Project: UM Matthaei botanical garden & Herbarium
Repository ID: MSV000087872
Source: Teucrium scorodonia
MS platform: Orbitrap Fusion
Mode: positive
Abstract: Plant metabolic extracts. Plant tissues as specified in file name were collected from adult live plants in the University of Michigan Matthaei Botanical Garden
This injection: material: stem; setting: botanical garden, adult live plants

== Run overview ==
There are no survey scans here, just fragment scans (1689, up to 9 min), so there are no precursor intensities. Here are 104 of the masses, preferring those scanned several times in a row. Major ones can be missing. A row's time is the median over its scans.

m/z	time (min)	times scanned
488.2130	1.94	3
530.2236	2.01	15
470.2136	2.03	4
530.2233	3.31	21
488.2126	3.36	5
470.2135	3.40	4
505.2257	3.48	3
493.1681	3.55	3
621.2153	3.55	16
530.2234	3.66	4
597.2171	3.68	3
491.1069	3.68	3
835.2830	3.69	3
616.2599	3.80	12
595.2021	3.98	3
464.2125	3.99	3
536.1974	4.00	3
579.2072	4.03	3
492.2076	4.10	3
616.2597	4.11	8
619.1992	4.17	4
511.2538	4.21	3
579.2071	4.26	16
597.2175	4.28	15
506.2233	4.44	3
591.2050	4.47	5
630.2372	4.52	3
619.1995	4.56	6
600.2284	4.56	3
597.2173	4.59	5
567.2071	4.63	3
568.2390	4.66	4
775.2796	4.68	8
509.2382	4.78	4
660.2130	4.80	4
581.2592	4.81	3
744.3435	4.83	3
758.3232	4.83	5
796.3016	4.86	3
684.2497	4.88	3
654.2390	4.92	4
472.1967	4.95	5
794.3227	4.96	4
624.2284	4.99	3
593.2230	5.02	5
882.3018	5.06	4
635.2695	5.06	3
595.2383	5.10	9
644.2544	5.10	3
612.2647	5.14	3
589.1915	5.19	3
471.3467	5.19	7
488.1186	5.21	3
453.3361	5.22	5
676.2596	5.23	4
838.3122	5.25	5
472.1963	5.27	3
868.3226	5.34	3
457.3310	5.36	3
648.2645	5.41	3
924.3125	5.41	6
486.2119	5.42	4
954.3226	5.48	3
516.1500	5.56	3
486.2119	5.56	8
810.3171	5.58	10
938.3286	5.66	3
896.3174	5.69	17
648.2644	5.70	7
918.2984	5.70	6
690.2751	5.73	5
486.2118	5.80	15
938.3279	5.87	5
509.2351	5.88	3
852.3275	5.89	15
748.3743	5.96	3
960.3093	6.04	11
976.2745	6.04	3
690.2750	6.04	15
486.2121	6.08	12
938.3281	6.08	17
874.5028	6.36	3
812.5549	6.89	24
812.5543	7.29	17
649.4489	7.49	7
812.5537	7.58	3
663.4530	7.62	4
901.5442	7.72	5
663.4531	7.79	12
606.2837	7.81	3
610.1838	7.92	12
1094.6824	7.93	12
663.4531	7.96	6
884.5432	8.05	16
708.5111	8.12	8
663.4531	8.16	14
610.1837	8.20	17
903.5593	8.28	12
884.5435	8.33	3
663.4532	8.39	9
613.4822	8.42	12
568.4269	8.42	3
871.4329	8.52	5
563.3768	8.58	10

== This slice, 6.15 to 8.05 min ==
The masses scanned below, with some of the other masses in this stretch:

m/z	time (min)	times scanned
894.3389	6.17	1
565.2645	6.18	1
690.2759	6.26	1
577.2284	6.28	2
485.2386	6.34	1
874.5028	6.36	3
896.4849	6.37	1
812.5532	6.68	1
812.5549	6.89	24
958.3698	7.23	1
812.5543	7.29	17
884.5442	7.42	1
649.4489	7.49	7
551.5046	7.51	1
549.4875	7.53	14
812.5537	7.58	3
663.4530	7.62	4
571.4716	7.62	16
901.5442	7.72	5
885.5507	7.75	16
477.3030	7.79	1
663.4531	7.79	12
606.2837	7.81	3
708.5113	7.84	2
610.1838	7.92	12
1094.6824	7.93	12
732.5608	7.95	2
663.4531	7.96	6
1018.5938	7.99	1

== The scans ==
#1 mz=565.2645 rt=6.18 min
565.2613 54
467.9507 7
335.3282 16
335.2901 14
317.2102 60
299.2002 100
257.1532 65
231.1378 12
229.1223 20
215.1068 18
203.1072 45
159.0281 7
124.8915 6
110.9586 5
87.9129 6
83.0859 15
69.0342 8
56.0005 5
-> Ranked ion formulas (unconfirmed): C29H41O11+ 0.80. Top candidate: [M+H]+ of C29H40O11. Under C29H41O11+: assigned product ions: 317.2102 C20H29O3+, 299.2002 C20H27O2+, 257.1532 C17H21O2+, 231.1378 C15H19O2+, 229.1223 C15H17O2+, 215.1068 C14H15O2+, 203.1072 C13H15O2+, 159.0281 C6H7O5+, 83.0859 C6H11+, 69.0342 C4H5O+. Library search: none.

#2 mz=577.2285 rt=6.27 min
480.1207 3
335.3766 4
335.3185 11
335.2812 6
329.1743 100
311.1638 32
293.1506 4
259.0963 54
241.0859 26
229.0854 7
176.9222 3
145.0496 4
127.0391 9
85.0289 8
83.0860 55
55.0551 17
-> Best ion formula, uncertain: C29H37O12+.
Peak formulas, by exact mass: 55.0551: C4H7+ | 83.0860: C6H11+ | 85.0289: C4H5O2+ | 127.0391: C6H7O3+ | 145.0496: C6H9O4+ | 229.0854: C14H13O3+ | 241.0859: C15H13O3+ | 259.0963: C15H15O4+ | 311.1638: C20H23O3+ | 329.1743: C20H25O4+

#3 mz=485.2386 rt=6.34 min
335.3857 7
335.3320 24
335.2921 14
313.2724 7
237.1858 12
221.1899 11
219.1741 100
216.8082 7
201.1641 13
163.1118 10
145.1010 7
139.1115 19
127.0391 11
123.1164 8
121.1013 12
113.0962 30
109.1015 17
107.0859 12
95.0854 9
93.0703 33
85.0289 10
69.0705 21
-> Ion C24H37O10+, likely [M+H]+ of C24H36O10; structure open.
Peak formulas, by exact mass: 69.0705: C5H9+ | 85.0289: C4H5O2+ | 93.0703: C7H9+ | 95.0854: C7H11+ | 107.0859: C8H11+ | 109.1015: C8H13+ | 113.0962: C7H13O+ | 121.1013: C9H13+ | 123.1164: C9H15+ | 127.0391: C6H7O3+ | 139.1115: C9H15O+ | 145.1010: C11H13+ | 163.1118: C11H15O+ | 201.1641: C15H21+ | 219.1741: C15H23O+ | 221.1899: C15H25O+ | 237.1858: C15H25O2+

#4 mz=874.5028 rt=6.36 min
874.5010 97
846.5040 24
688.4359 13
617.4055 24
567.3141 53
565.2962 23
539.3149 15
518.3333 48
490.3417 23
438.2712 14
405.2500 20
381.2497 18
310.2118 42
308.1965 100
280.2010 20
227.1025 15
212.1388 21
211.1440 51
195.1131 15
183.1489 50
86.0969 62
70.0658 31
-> Low-mass fragments fit 86.0969 C5H12N+, 70.0658 C4H8N+. No confident formula. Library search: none.

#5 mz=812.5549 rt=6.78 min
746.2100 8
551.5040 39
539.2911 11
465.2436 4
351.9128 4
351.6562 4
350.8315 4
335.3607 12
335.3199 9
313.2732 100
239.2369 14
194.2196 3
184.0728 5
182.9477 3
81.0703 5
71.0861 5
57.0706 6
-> sulfoquinovosyldiacylglycerol; SQDG 16:0_16:0; C41H78O12S; [M+NH4]+. Branching and the place of the chain on the backbone are not determined.
Peak formulas, by exact mass: 57.0706: C4H9+ | 71.0861: C5H11+ | 81.0703: C6H9+ | 239.2369: C16H31O+ | 313.2732: C19H37O3+ | 539.2911: C25H47O10S+ | 551.5040: C35H67O4+

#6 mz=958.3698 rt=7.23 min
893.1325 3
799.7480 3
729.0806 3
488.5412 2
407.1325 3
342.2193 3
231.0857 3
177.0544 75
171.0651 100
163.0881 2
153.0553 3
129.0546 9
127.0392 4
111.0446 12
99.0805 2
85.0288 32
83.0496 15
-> Low-mass fragments fit 111.0446 C6H7O2+, 85.0288 C4H5O2+, 83.0496 C5H7O+. No confident formula. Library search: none.

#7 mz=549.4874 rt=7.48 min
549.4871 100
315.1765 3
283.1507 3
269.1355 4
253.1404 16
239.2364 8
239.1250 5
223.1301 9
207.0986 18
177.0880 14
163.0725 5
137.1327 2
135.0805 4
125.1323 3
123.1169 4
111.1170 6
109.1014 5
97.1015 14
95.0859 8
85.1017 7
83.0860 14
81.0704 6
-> Composition C35H65O4+; not identified further. Likely class: Glycerolipids. A better scan would help confirm this.
Peak formulas, by exact mass: 81.0704: C6H9+ | 83.0860: C6H11+ | 85.1017: C6H13+ | 95.0859: C7H11+ | 97.1015: C7H13+ | 109.1014: C8H13+ | 111.1170: C8H15+ | 123.1169: C9H15+ | 125.1323: C9H17+ | 135.0805: C9H11O+ | 137.1327: C10H17+ | 239.2364: C16H31O+ | 549.4871: precursor

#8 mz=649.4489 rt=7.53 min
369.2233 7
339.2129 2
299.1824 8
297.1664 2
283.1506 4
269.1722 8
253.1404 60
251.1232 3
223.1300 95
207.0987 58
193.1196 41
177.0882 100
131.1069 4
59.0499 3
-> Best ion formula, uncertain: C32H66NaO11+. This ion alone may not settle the call.
Peak formulas, by exact mass: 269.1722: C13H26NaO4+ | 299.1824: C14H28NaO5+

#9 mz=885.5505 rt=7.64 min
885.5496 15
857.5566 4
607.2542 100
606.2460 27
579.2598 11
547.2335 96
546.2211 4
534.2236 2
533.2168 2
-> Tentatively Pheophytin-b, C=Cc1c(C)c2cc3nc(c4c5[nH]c(cc6nc(cc1[nH]2)C(C=O)=C6CC)c(C)c5C(=O)C4C(=O)OC)C(CCC(=O)OCC=C(C)CCCC(C)CCCC(C)CCCC(C)C)C3C or a related isomer (C55H72N4O6, [M+H]+). Likely class: Tetrapyrroles and derivatives.
Peak formulas, by exact mass: 547.2335: C33H31N4O4+ | 579.2598: C34H35N4O5+ | 606.2460: C35H34N4O6+• | 607.2542: C35H35N4O6+ | 857.5566: C54H73N4O5+ (loss of CO) | 885.5496: precursor

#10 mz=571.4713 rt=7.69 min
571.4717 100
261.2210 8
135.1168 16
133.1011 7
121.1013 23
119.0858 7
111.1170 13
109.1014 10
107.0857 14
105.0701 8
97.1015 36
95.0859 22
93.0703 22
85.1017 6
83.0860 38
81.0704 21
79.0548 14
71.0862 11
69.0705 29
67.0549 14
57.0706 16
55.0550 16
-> Best ion formula, uncertain: C35H64NaO4+. This ion alone may not settle the call.
Peak formulas, by exact mass: 55.0550: C4H7+ | 57.0706: C4H9+ | 67.0549: C5H7+ | 69.0705: C5H9+ | 71.0862: C5H11+ | 79.0548: C6H7+ | 81.0704: C6H9+ | 83.0860: C6H11+ | 85.1017: C6H13+ | 93.0703: C7H9+ | 95.0859: C7H11+ | 97.1015: C7H13+ | 105.0701: C8H9+ | 107.0857: C8H11+ | 109.1014: C8H13+ | 111.1170: C8H15+ | 119.0858: C9H11+ | 121.1013: C9H13+ | 133.1011: C10H13+ | 135.1168: C10H15+ | 261.2210: C18H29O+ | 571.4717: precursor

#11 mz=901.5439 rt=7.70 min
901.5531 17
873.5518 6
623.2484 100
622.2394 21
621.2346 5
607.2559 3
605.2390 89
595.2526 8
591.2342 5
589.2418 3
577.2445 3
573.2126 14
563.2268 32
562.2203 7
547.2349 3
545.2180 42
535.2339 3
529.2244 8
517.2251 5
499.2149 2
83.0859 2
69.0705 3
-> Best ion formula, uncertain: C55H73N4O7+.
Peak formulas, by exact mass: 545.2180: C33H29N4O4+ | 562.2203: C35H32NO6+ | 563.2268: C33H31N4O5+ | 573.2126: C34H29N4O5+ | 595.2526: C34H35N4O6+ | 605.2390: C35H33N4O6+ | 621.2346: C35H33N4O7+ | 623.2484: C35H35N4O7+ | 873.5518: C54H73N4O6+ (loss of CO) | 901.5531: precursor
Ranked candidates for C55H72N4O7 [M+H]+: 0.50 C=CC1=C(C)C2=NC1=CC1=NC(=C(CC)C1=CO)C=c1[nH]c3c(c1C)C(=O)C(O)(C(=O)OC)C=3C1=NC(=C2)C(C)C1CCC(=O)OCC=C(C)CCCC(C)CCCC(C)CCCC(C)C | 0.50 something else

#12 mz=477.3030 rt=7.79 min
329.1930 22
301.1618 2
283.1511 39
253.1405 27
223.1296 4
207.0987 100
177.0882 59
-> No confident formula. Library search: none.

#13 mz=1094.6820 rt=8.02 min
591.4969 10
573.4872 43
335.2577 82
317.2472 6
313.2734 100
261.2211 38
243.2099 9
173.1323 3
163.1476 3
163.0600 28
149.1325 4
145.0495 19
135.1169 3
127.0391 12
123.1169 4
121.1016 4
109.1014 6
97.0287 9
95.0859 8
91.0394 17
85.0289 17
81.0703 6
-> Low-mass fragments fit 127.0391 C6H7O3+, 109.1014 C8H13+, 97.0287 C5H5O2+, 95.0859 C7H11+, 91.0394 C3H7O3+, 85.0289 C4H5O2+, 81.0703 C6H9+. No confident formula. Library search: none.

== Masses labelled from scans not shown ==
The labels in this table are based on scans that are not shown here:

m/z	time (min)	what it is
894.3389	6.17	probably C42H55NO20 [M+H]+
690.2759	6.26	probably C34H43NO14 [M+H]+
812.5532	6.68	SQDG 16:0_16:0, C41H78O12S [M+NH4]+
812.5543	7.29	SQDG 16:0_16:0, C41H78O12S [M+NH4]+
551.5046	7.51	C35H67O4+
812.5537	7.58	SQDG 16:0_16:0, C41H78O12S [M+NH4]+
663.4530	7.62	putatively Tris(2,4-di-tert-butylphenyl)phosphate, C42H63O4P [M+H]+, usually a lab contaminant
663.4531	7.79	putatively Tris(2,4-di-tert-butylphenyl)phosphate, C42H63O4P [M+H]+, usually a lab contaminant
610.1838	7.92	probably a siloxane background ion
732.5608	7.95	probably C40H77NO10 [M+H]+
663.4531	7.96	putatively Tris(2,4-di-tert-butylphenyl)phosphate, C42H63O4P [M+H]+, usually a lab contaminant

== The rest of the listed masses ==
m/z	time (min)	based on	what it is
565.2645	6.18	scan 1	unknown
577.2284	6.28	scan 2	tentatively C29H37O12+
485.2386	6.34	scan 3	probably C24H36O10 [M+H]+
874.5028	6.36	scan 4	unknown
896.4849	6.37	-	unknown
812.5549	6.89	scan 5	SQDG 16:0_16:0, C41H78O12S [M+NH4]+
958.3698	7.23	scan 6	unknown
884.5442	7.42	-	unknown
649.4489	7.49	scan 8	tentatively C32H66NaO11+
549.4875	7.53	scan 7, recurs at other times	probably C35H65O4+ (perhaps background, or a peak's tail)
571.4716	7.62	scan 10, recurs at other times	tentatively C35H64NaO4+ (perhaps background, or a peak's tail)
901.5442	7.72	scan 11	tentatively C55H73N4O7+
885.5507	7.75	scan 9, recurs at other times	tentatively Pheophytin-b or an isomer, C55H72N4O6 [M+H]+ (perhaps background, or a peak's tail)
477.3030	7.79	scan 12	unknown
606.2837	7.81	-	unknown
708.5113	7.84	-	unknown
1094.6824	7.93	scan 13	unknown
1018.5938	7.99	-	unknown